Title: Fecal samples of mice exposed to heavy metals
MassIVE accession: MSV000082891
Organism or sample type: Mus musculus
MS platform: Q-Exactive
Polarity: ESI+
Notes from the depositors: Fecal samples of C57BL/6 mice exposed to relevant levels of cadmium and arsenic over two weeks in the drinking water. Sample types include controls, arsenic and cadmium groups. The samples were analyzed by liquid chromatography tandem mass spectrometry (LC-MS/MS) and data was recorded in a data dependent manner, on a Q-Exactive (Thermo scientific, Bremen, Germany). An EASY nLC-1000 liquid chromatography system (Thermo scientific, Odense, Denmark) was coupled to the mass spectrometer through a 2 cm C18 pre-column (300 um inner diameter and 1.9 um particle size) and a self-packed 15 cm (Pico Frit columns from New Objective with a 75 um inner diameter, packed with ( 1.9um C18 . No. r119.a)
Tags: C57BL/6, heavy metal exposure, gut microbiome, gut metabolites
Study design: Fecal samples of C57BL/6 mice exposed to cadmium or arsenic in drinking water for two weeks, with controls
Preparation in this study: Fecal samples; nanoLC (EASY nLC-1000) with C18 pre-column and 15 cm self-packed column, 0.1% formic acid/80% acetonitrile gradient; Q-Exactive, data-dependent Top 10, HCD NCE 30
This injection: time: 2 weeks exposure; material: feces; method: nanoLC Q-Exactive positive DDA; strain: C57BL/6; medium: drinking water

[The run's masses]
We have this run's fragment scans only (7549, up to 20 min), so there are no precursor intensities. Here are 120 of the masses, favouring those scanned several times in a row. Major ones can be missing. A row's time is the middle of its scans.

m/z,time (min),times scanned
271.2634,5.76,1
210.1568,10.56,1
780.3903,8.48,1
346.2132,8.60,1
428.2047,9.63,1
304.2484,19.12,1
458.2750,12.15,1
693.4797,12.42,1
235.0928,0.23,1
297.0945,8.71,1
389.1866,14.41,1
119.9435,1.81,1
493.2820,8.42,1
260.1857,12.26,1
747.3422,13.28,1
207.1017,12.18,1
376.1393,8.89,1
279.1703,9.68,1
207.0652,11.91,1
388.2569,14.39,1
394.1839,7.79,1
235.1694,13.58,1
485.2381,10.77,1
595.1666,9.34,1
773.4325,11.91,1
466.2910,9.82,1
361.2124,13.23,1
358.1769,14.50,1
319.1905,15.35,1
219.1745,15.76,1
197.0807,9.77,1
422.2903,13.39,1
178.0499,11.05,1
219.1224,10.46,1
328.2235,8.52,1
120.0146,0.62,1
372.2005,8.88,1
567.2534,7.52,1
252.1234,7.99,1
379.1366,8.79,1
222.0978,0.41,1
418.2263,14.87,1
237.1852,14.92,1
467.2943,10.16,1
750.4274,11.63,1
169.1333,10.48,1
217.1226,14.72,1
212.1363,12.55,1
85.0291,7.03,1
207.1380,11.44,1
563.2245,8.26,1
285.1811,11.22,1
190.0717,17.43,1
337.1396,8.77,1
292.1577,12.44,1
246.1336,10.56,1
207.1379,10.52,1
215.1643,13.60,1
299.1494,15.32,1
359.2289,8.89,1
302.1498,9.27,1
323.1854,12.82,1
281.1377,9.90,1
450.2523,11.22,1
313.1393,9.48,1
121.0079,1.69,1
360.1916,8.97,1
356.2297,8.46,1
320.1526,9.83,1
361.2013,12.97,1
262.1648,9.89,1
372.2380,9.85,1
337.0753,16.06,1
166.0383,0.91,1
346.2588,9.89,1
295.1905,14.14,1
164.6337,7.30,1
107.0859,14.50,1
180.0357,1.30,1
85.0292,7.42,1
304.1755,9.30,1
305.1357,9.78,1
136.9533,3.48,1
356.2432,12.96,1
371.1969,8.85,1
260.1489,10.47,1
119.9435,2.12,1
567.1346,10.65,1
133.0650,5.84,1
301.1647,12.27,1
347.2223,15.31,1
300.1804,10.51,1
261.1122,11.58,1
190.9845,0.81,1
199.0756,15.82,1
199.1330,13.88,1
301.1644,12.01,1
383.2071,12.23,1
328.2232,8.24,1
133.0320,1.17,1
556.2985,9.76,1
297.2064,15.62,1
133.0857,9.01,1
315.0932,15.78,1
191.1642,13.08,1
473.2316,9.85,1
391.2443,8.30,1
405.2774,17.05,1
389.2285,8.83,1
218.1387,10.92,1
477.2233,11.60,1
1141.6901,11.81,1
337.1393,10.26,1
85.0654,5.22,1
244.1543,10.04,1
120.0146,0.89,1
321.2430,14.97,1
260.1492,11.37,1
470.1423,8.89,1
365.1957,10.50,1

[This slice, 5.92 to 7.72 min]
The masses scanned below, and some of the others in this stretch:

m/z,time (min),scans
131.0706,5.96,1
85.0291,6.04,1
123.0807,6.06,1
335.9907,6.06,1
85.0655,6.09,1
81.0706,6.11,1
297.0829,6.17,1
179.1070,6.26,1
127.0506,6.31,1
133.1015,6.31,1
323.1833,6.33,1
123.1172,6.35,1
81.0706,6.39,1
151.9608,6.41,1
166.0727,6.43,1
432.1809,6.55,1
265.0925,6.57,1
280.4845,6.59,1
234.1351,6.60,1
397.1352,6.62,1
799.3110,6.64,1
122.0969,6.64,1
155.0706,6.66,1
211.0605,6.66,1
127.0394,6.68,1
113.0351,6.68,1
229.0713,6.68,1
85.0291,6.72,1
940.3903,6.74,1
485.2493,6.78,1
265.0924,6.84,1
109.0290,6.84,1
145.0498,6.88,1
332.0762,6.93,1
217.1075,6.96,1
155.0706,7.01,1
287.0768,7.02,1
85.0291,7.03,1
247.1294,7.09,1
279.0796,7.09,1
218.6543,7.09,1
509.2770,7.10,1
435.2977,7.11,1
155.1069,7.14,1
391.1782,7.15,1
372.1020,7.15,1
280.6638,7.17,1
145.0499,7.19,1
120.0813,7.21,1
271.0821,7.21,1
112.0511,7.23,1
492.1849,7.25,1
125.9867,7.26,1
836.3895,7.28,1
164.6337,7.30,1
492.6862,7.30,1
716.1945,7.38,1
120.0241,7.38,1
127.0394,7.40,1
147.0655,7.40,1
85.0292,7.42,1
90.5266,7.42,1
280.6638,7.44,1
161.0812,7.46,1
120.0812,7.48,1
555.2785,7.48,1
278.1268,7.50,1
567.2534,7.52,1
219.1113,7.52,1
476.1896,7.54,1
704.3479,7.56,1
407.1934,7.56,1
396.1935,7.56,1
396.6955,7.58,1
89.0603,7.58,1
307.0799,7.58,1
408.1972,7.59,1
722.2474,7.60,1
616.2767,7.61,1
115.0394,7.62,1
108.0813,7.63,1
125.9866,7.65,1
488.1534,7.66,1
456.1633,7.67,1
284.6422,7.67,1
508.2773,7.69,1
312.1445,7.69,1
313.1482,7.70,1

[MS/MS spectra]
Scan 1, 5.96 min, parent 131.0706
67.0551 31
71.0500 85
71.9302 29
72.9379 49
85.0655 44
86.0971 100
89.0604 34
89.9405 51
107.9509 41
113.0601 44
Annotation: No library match. Formula: undetermined. Neutral losses: H2O to 113.0601, C2H2O to 89.0604, CH2O2 to 85.0655, C2H4O2 to 71.0500. By mass alone: 113.0601 C6H9O2+, 89.0604 C4H9O2+, 85.0655 C5H9O+, 71.0500 C4H7O+, 67.0551 C5H7+. Commonly read as 89.0604 (polyethylene glycol unit), though other structures fit.

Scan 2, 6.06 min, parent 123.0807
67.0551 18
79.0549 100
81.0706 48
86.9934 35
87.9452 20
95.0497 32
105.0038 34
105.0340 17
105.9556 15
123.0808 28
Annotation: Likely formula C8H10O ([M+H]+, ion C8H11O+).
Peak formulas, by exact mass: 67.0551 = C5H7+ (C3H4O lost); 79.0549 = C6H7+ (C2H4O lost); 81.0706 = C6H9+ (C2H2O lost); 95.0497 = C6H7O+ (C2H4 lost); 123.0808 = C8H11O+ (precursor)

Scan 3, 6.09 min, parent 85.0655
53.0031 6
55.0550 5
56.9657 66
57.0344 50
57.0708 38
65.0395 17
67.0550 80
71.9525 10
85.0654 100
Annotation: Likely formula C5H8O ([M+H]+, ion C5H9O+).
Structure candidates for C5H8O [M+H]+, most likely first: Cyclopentanone, O=C1CCCC1 42%; other 58%
Peak formulas, by exact mass: 55.0550 = C4H7+ (CH2O lost); 57.0344 = C3H5O+ (C2H4 lost); 57.0708 = C4H9+ (CO lost); 67.0550 = C5H7+ (H2O lost); 85.0654 = C5H9O+ (precursor)

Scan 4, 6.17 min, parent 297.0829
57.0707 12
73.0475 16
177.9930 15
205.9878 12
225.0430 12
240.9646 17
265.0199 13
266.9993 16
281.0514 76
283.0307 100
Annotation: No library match. Formula: undetermined. By mass alone: 57.0707 C4H9+.

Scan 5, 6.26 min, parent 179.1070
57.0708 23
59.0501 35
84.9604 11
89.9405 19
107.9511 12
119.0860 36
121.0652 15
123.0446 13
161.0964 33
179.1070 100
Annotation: Likely formula C11H14O2 ([M+H]+, ion C11H15O2+).
Structure candidates for C11H14O2 [M+H]+, most likely first: 4-tert-Butylbenzoic acid, CC(C)(C)c1ccc(C(=O)O)cc1 10%; 1-[4-(2-hydroxypropan-2-yl)phenyl]ethanone, CC(=O)c1ccc(C(C)(C)O)cc1 3%; 2-tert-butylbenzoic acid, CC(C)(C)c1ccccc1C(=O)O 3%; other 84%
Peak formulas, by exact mass: 57.0708 = C4H9+; 59.0501 = C3H7O+; 119.0860 = C9H11+ (C2H4O2 lost); 121.0652 = C8H9O+ (C3H6O lost); 123.0446 = C7H7O2+ (C4H8 lost); 161.0964 = C11H13O+ (H2O lost); 179.1070 = C11H15O2+ (precursor)

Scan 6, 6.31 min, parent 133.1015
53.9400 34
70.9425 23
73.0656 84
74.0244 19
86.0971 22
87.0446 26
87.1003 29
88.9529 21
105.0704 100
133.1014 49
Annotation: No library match. Formula: undetermined. Neutral losses: C2H4 to 105.0704. By mass alone: 105.0704 C8H9+.

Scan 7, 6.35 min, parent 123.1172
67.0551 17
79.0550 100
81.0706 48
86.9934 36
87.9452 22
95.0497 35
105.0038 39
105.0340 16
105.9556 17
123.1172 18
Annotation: Composition C9H15+; not identified further. Another ion of the same compound would help confirm this.
Peak formulas, by exact mass: 67.0551 = C5H7+ (C4H8 lost); 79.0550 = C6H7+ (C3H8 lost); 81.0706 = C6H9+ (C3H6 lost); 123.1172 = C9H15+ (precursor)

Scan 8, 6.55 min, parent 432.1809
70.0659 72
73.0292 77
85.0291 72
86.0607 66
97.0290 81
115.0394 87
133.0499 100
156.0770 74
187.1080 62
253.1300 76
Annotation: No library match. Candidate ion formulas, none certain: C18H30N3O7S+ 0.14. By mass alone: 156.0770 C6H10N3O2+, 115.0394 C5H7O3+, 97.0290 C5H5O2+, 86.0607 C4H8NO+, 85.0291 C4H5O2+, 73.0292 C3H5O2+, 70.0659 C4H8N+. Commonly read as 70.0659 (proline immonium), though other structures fit.

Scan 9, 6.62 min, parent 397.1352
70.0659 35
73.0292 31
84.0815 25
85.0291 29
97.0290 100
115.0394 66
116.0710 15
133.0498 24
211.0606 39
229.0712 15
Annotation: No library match. Candidate ion formulas, none certain: C16H21N4O8+ 0.41. Neutral losses: C12H20O10 to 73.0292. By mass alone: 116.0710 C5H10NO2+, 115.0394 C5H7O3+, 97.0290 C5H5O2+, 85.0291 C4H5O2+, 84.0815 C5H10N+, 73.0292 C3H5O2+, 70.0659 C4H8N+. Commonly read as 84.0815 (lysine or pipecolate immonium), 70.0659 (proline immonium), though other structures fit.

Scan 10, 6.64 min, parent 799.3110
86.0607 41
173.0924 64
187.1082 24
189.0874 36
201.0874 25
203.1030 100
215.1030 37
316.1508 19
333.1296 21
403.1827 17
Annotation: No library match. Formula: undetermined. By mass alone: 173.0924 C7H13N2O3+, 86.0607 C4H8NO+.

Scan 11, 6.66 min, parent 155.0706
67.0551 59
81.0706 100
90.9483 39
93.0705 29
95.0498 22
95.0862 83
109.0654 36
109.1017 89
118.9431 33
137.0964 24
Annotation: Composition C8H11O3+; not identified further. Possibly formed in the source.
Peak formulas, by exact mass: 67.0551 = C5H7+ (C3H4O3 lost); 81.0706 = C6H9+ (C2H2O3 lost); 93.0705 = C7H9+ (CH2O3 lost); 95.0498 = C6H7O+ (C2H4O2 lost); 109.0654 = C7H9O+ (CH2O2 lost)

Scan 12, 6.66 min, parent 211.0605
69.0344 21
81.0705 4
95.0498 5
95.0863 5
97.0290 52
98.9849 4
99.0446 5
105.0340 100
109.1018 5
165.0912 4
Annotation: Best ion formula, uncertain: C10H11O5+.
Peak formulas, by exact mass: 69.0344 = C4H5O+; 81.0705 = C6H9+; 95.0498 = C6H7O+; 95.0863 = C7H11+; 97.0290 = C5H5O2+; 99.0446 = C5H7O2+; 105.0340 = C7H5O+

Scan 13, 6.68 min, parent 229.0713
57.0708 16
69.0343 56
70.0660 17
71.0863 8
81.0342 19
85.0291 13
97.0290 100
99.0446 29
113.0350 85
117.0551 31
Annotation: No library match. Formula: undetermined. Neutral losses: C5H8O4 to 97.0290. By mass alone: 117.0551 C5H9O3+, 113.0350 C4H5N2O2+, 99.0446 C5H7O2+, 97.0290 C5H5O2+, 85.0291 C4H5O2+, 81.0342 C5H5O+, 71.0863 C5H11+, 70.0660 C4H8N+, 69.0343 C4H5O+, 57.0708 C4H9+. Commonly read as 70.0660 (proline immonium), though other structures fit.

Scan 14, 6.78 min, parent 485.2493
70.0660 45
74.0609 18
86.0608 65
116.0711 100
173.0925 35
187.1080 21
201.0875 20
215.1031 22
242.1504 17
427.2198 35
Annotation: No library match. Formula: undetermined. By mass alone: 173.0925 C7H13N2O3+, 116.0711 C5H10NO2+, 86.0608 C4H8NO+, 74.0609 C3H8NO+, 70.0660 C4H8N+. Commonly read as 70.0660 (proline immonium), though other structures fit.

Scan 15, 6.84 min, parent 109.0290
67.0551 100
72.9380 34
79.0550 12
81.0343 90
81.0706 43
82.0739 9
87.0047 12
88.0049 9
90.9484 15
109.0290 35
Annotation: Composition C6H5O2+; not identified further.

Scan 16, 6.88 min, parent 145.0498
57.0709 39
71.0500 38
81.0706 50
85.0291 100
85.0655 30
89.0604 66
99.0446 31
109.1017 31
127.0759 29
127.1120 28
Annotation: Composition C6H9O4+; not identified further.
Peak formulas, by exact mass: 57.0709 = C4H9+ (C2O4 lost); 71.0500 = C4H7O+ (C2H2O3 lost); 85.0291 = C4H5O2+ (C2H4O2 lost); 89.0604 = C4H9O2+ (C2O2 lost); 99.0446 = C5H7O2+ (CH2O2 lost)

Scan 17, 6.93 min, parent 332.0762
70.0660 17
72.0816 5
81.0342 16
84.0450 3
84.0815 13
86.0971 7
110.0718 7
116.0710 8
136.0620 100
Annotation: [M+H]+ of C10H14N5O6P; probably Deoxyadenosine monophosphate, Nc1ncnc2c1ncn2C1CC(O)C(COP(=O)(O)O)O1 or a near isomer.
Structure candidates for C10H14N5O6P [M+H]+, most likely first: Deoxyadenosine monophosphate, Nc1ncnc2c1ncn2C1CC(O)C(COP(=O)(O)O)O1 19%; Nc1ncnc2c1ncn2C1CC(OP(=O)(O)O)C(CO)O1 9%; oxetanocin A 4-(dihydrogen phosphate), Nc1ncnc2c1ncn2C1OC(COP(=O)(O)O)C1CO 4%; other 68%
Peak formulas, by exact mass: 70.0660 = C4H8N+; 72.0816 = C4H10N+; 81.0342 = C5H5O+; 84.0815 = C5H10N+; 86.0971 = C5H12N+; 110.0718 = C5H8N3+; 116.0710 = C5H10NO2+; 136.0620 = C5H6N5+

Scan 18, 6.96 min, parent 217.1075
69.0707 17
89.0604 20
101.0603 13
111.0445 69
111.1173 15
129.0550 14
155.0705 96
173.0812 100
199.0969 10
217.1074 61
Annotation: Composition C10H17O5+; not identified further.
Peak formulas, by exact mass: 69.0707 = C5H9+; 89.0604 = C4H9O2+; 101.0603 = C5H9O2+; 111.0445 = C6H7O2+; 111.1173 = C8H15+; 129.0550 = C6H9O3+ (C4H8O2 lost); 155.0705 = C8H11O3+ (C2H6O2 lost); 173.0812 = C8H13O4+ (C2H4O lost); 199.0969 = C10H15O4+ (H2O lost); 217.1074 = C10H17O5+ (precursor)

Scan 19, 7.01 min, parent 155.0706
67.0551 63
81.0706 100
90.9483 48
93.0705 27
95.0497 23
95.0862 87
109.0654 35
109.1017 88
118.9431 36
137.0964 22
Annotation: Composition C8H11O3+; not identified further. Possibly formed in the source.
Peak formulas, by exact mass: 67.0551 = C5H7+ (C3H4O3 lost); 81.0706 = C6H9+ (C2H2O3 lost); 93.0705 = C7H9+ (CH2O3 lost); 95.0497 = C6H7O+ (C2H4O2 lost); 109.0654 = C7H9O+ (CH2O2 lost)

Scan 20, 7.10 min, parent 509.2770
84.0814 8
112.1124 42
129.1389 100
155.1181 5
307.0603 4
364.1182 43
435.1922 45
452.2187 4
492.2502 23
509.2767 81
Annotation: Likely formula C28H36N4O5 ([M+H]+, ion C28H37N4O5+).
Peak formulas, by exact mass: 84.0814 = C5H10N+; 112.1124 = C7H14N+; 129.1389 = C7H17N2+; 155.1181 = C8H15N2O+; 435.1922 = C25H27N2O5+ (C3H10N2 lost); 452.2187 = C25H30N3O5+ (C3H7N lost); 492.2502 = C28H34N3O5+ (NH3 lost); 509.2767 = C28H37N4O5+ (precursor)

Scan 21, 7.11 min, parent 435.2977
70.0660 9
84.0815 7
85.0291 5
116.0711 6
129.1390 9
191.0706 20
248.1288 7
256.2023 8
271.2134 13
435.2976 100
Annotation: Level 4: C23H38N4O4 | [M+H]+.
Peak formulas, by exact mass: 70.0660 = C4H8N+; 84.0815 = C5H10N+; 85.0291 = C4H5O2+; 116.0711 = C5H10NO2+; 129.1390 = C7H17N2+; 191.0706 = C11H11O3+; 248.1288 = C14H18NO3+; 256.2023 = C13H26N3O2+; 271.2134 = C13H27N4O2+; 435.2976 = C23H39N4O4+ (precursor)

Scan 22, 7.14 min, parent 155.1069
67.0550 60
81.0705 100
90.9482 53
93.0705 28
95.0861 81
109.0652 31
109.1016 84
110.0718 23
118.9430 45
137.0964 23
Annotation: Likely formula C9H14O2 ([M+H]+, ion C9H15O2+).
Peak formulas, by exact mass: 67.0550 = C5H7+ (C4H8O2 lost); 81.0705 = C6H9+ (C3H6O2 lost); 93.0705 = C7H9+ (C2H6O2 lost); 95.0861 = C7H11+ (C2H4O2 lost); 109.0652 = C7H9O+ (C2H6O lost); 109.1016 = C8H13+ (CH2O2 lost); 137.0964 = C9H13O+ (H2O lost)

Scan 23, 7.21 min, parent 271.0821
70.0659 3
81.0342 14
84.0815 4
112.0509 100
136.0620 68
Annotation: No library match. Formula: undetermined. By mass alone: 112.0509 C4H6N3O+, 81.0342 C5H5O+.

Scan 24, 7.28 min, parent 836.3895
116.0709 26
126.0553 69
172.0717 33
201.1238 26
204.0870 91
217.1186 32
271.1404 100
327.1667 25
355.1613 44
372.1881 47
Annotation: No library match. Formula: undetermined. By mass alone: 172.0717 C6H10N3O3+, 116.0709 C5H10NO2+.

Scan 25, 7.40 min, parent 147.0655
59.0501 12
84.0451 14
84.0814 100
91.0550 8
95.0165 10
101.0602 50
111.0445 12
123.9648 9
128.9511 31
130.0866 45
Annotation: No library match. Formula: undetermined. Neutral losses: 2 H2O to 111.0445, CH2O2 to 101.0602. By mass alone: 101.0602 C5H9O2+, 84.0814 C5H10N+, 84.0451 C4H6NO+, 59.0501 C3H7O+. Commonly read as 84.0814 (lysine or pipecolate immonium), though other structures fit.

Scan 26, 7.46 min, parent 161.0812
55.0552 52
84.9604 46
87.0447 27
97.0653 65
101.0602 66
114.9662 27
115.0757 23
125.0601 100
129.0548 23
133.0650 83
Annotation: Likely formula C7H12O4 ([M+H]+, ion C7H13O4+).
Peak formulas, by exact mass: 55.0552 = C4H7+; 87.0447 = C4H7O2+ (C3H6O2 lost); 97.0653 = C6H9O+ (CH2O2 + H2O lost); 101.0602 = C5H9O2+ (C2H4O2 lost); 115.0757 = C6H11O2+ (CH2O2 lost); 125.0601 = C7H9O2+ (2 H2O lost); 129.0548 = C6H9O3+ (CH4O lost)

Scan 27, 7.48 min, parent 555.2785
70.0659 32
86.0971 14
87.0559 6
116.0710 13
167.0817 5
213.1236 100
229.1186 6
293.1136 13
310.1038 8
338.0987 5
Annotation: Likely formula C24H38N6O9 ([M+H]+, ion C24H39N6O9+).
Peak formulas, by exact mass: 70.0659 = C4H8N+; 86.0971 = C5H12N+; 87.0559 = C3H7N2O+; 116.0710 = C5H10NO2+; 167.0817 = C8H11N2O2+; 213.1236 = C10H17N2O3+; 229.1186 = C10H17N2O4+; 293.1136 = C14H17N2O5+; 310.1038 = C13H16N3O6+; 338.0987 = C14H16N3O7+

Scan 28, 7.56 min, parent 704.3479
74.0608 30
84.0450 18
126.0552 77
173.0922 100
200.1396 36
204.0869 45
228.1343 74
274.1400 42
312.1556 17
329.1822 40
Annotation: Likely formula C29H49N7O13 ([M+H]+, ion C29H50N7O13+). Likely class: Carboxylic acids and derivatives.
Peak formulas, by exact mass: 74.0608 = C3H8NO+; 84.0450 = C4H6NO+; 126.0552 = C6H8NO2+; 173.0922 = C7H13N2O3+; 200.1396 = C9H18N3O2+; 204.0869 = C8H14NO5+; 228.1343 = C10H18N3O3+; 274.1400 = C11H20N3O5+

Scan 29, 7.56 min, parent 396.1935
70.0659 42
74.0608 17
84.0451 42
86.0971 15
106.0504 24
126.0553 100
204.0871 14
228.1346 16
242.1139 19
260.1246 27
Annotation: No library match. Formula: undetermined. By mass alone: 106.0504 C3H8NO3+, 86.0971 C5H12N+, 84.0451 C4H6NO+, 74.0608 C3H8NO+, 70.0659 C4H8N+. Commonly read as 84.0451 (glutamate or glutamine fragment), 70.0659 (proline immonium), though other structures fit.

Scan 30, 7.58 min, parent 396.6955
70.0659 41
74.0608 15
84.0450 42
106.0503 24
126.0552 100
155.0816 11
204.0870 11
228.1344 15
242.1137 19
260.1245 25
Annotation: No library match. Formula: undetermined. By mass alone: 106.0503 C3H8NO3+, 84.0450 C4H6NO+, 74.0608 C3H8NO+, 70.0659 C4H8N+. Commonly read as 84.0450 (glutamate or glutamine fragment), 70.0659 (proline immonium), though other structures fit.

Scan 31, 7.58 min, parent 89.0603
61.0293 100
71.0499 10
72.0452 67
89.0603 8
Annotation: Likely formula C4H8O2 ([M+H]+, ion C4H9O2+).
Structure candidates for C4H8O2 [M+H]+, most likely first: Ethyl acetate, CCOC(C)=O 24%; 4-Hydroxy-2-butanone, CC(=O)CCO 6%; Acetoin, CC(=O)C(C)O 4%; other 66%
Peak formulas, by exact mass: 61.0293 = C2H5O2+ (C2H4 lost); 71.0499 = C4H7O+ (H2O lost); 89.0603 = C4H9O2+ (precursor)

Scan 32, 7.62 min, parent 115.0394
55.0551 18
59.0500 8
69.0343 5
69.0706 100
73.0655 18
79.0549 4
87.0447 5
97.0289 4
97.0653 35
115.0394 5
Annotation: Best ion formula, uncertain: C5H7O3+. The call may need more than this one scan. Much of the strong signal is not assigned to this ion.

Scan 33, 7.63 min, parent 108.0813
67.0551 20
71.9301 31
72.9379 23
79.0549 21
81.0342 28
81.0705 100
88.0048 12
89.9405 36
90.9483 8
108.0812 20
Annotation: Best ion formula, uncertain: C7H10N+. The call may need more than this one scan.
Peak formulas, by exact mass: 67.0551 = C5H7+ (C2H3N lost); 79.0549 = C6H7+ (CH3N lost); 81.0705 = C6H9+ (HCN lost); 108.0812 = C7H10N+ (precursor)

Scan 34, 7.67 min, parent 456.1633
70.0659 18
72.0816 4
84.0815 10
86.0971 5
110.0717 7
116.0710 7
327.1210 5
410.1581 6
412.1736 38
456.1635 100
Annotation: Likely formula C20H21N7O6 ([M+H]+, ion C20H22N7O6+).
Peak formulas, by exact mass: 70.0659 = C4H8N+; 72.0816 = C4H10N+; 84.0815 = C5H10N+; 86.0971 = C5H12N+; 110.0717 = C5H8N3+; 116.0710 = C5H10NO2+; 327.1210 = C15H15N6O3+; 410.1581 = C19H20N7O4+ (CH2O2 lost); 412.1736 = C19H22N7O4+ (CO2 lost); 456.1635 = C20H22N7O6+ (precursor)

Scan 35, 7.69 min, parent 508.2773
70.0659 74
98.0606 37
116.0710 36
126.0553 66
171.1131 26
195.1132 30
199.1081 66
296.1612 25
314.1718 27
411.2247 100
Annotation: Likely formula C24H37N5O7 ([M+H]+, ion C24H38N5O7+).
Structure candidates for C24H37N5O7 [M+H]+, most likely first: CC(O)C(NC(=O)C1CCCN1C(=O)C1CCCN1C(=O)C1CCCN1)C(=O)N1CCCC1C(=O)O (in silico) 13%; CC(O)C(NC(=O)C1CCCN1C(=O)C1CCCN1)C(=O)N1CCCC1C(=O)N1CCCC1C(=O)O 10%; other 77%
Peak formulas, by exact mass: 70.0659 = C4H8N+; 98.0606 = C5H8NO+; 116.0710 = C5H10NO2+; 126.0553 = C6H8NO2+; 171.1131 = C8H15N2O2+; 195.1132 = C10H15N2O2+; 199.1081 = C9H15N2O3+; 296.1612 = C14H22N3O4+; 314.1718 = C14H24N3O5+; 411.2247 = C19H31N4O6+ (C5H7NO lost)

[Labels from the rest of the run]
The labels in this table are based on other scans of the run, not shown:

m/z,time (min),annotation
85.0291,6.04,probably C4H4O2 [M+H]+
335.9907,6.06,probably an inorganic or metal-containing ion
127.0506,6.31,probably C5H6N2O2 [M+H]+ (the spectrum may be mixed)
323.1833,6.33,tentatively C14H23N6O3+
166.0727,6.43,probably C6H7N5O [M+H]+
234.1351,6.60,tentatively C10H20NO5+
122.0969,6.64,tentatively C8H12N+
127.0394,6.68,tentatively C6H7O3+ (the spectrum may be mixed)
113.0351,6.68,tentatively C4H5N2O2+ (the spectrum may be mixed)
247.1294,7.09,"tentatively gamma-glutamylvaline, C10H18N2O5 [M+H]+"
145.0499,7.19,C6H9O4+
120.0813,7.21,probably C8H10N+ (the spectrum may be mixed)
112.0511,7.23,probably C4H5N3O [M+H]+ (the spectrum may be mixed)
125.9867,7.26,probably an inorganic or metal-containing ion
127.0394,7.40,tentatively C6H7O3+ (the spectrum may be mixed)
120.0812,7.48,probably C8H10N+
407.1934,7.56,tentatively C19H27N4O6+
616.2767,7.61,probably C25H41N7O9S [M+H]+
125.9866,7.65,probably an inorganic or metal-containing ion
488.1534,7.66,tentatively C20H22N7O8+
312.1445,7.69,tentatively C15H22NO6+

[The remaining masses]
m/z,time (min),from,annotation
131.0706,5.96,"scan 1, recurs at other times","unlabelled (perhaps background, or a peak's tail)"
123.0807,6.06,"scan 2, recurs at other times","probably C8H10O [M+H]+ (perhaps background, or a peak's tail)"
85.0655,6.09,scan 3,probably C5H8O [M+H]+
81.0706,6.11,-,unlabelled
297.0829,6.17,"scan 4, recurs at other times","unlabelled (perhaps background, or a peak's tail)"
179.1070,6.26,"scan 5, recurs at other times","probably C11H14O2 [M+H]+ (perhaps background, or a peak's tail)"
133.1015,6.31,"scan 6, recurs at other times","unlabelled (perhaps background, or a peak's tail)"
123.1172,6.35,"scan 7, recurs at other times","probably C9H15+ (perhaps background, or a peak's tail)"
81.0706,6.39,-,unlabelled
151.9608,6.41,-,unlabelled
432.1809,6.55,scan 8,unlabelled
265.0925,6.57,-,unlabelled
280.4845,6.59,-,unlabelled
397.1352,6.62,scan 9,unlabelled
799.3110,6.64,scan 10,unlabelled
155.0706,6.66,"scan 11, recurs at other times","C8H11O3+ (perhaps background, or a peak's tail)"
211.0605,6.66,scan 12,tentatively C10H11O5+
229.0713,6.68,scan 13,unlabelled
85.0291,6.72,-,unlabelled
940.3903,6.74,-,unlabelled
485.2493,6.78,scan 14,unlabelled
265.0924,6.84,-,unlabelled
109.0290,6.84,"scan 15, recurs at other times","probably C6H5O2+ (perhaps background, or a peak's tail)"
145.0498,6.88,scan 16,C6H9O4+
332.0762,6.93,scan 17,"likely Deoxyadenosine monophosphate or an isomer, C10H14N5O6P [M+H]+"
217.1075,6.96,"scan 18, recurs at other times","C10H17O5+ (perhaps background, or a peak's tail)"
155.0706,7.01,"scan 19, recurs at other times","C8H11O3+ (perhaps background, or a peak's tail)"
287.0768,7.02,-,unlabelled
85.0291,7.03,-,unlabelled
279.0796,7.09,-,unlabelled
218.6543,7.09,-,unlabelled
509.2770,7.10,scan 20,probably C28H36N4O5 [M+H]+
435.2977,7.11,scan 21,probably C23H38N4O4 [M+H]+
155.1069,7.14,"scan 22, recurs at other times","probably C9H14O2 [M+H]+ (perhaps background, or a peak's tail)"
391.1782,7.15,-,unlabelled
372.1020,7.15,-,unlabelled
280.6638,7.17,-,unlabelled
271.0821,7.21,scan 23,unlabelled
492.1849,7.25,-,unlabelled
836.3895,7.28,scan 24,unlabelled
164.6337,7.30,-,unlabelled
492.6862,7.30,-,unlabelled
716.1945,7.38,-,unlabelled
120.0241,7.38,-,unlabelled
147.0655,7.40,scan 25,unlabelled
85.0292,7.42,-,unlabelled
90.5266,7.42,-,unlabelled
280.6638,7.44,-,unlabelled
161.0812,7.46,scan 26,probably C7H12O4 [M+H]+
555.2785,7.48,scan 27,probably C24H38N6O9 [M+H]+
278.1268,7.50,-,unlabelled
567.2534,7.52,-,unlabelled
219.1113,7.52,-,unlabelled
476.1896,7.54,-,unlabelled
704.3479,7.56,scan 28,probably C29H49N7O13 [M+H]+
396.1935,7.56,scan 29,unlabelled
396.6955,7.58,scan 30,unlabelled
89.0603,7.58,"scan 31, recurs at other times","probably C4H8O2 [M+H]+ (perhaps background, or a peak's tail)"
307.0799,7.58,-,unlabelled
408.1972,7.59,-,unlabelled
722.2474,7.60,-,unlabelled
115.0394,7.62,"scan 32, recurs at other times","tentatively C5H7O3+ (the spectrum may be mixed) (perhaps background, or a peak's tail)"
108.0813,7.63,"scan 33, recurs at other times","tentatively C7H10N+ (perhaps background, or a peak's tail)"
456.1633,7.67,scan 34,probably C20H21N7O6 [M+H]+
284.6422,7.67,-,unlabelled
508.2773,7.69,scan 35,probably C24H37N5O7 [M+H]+
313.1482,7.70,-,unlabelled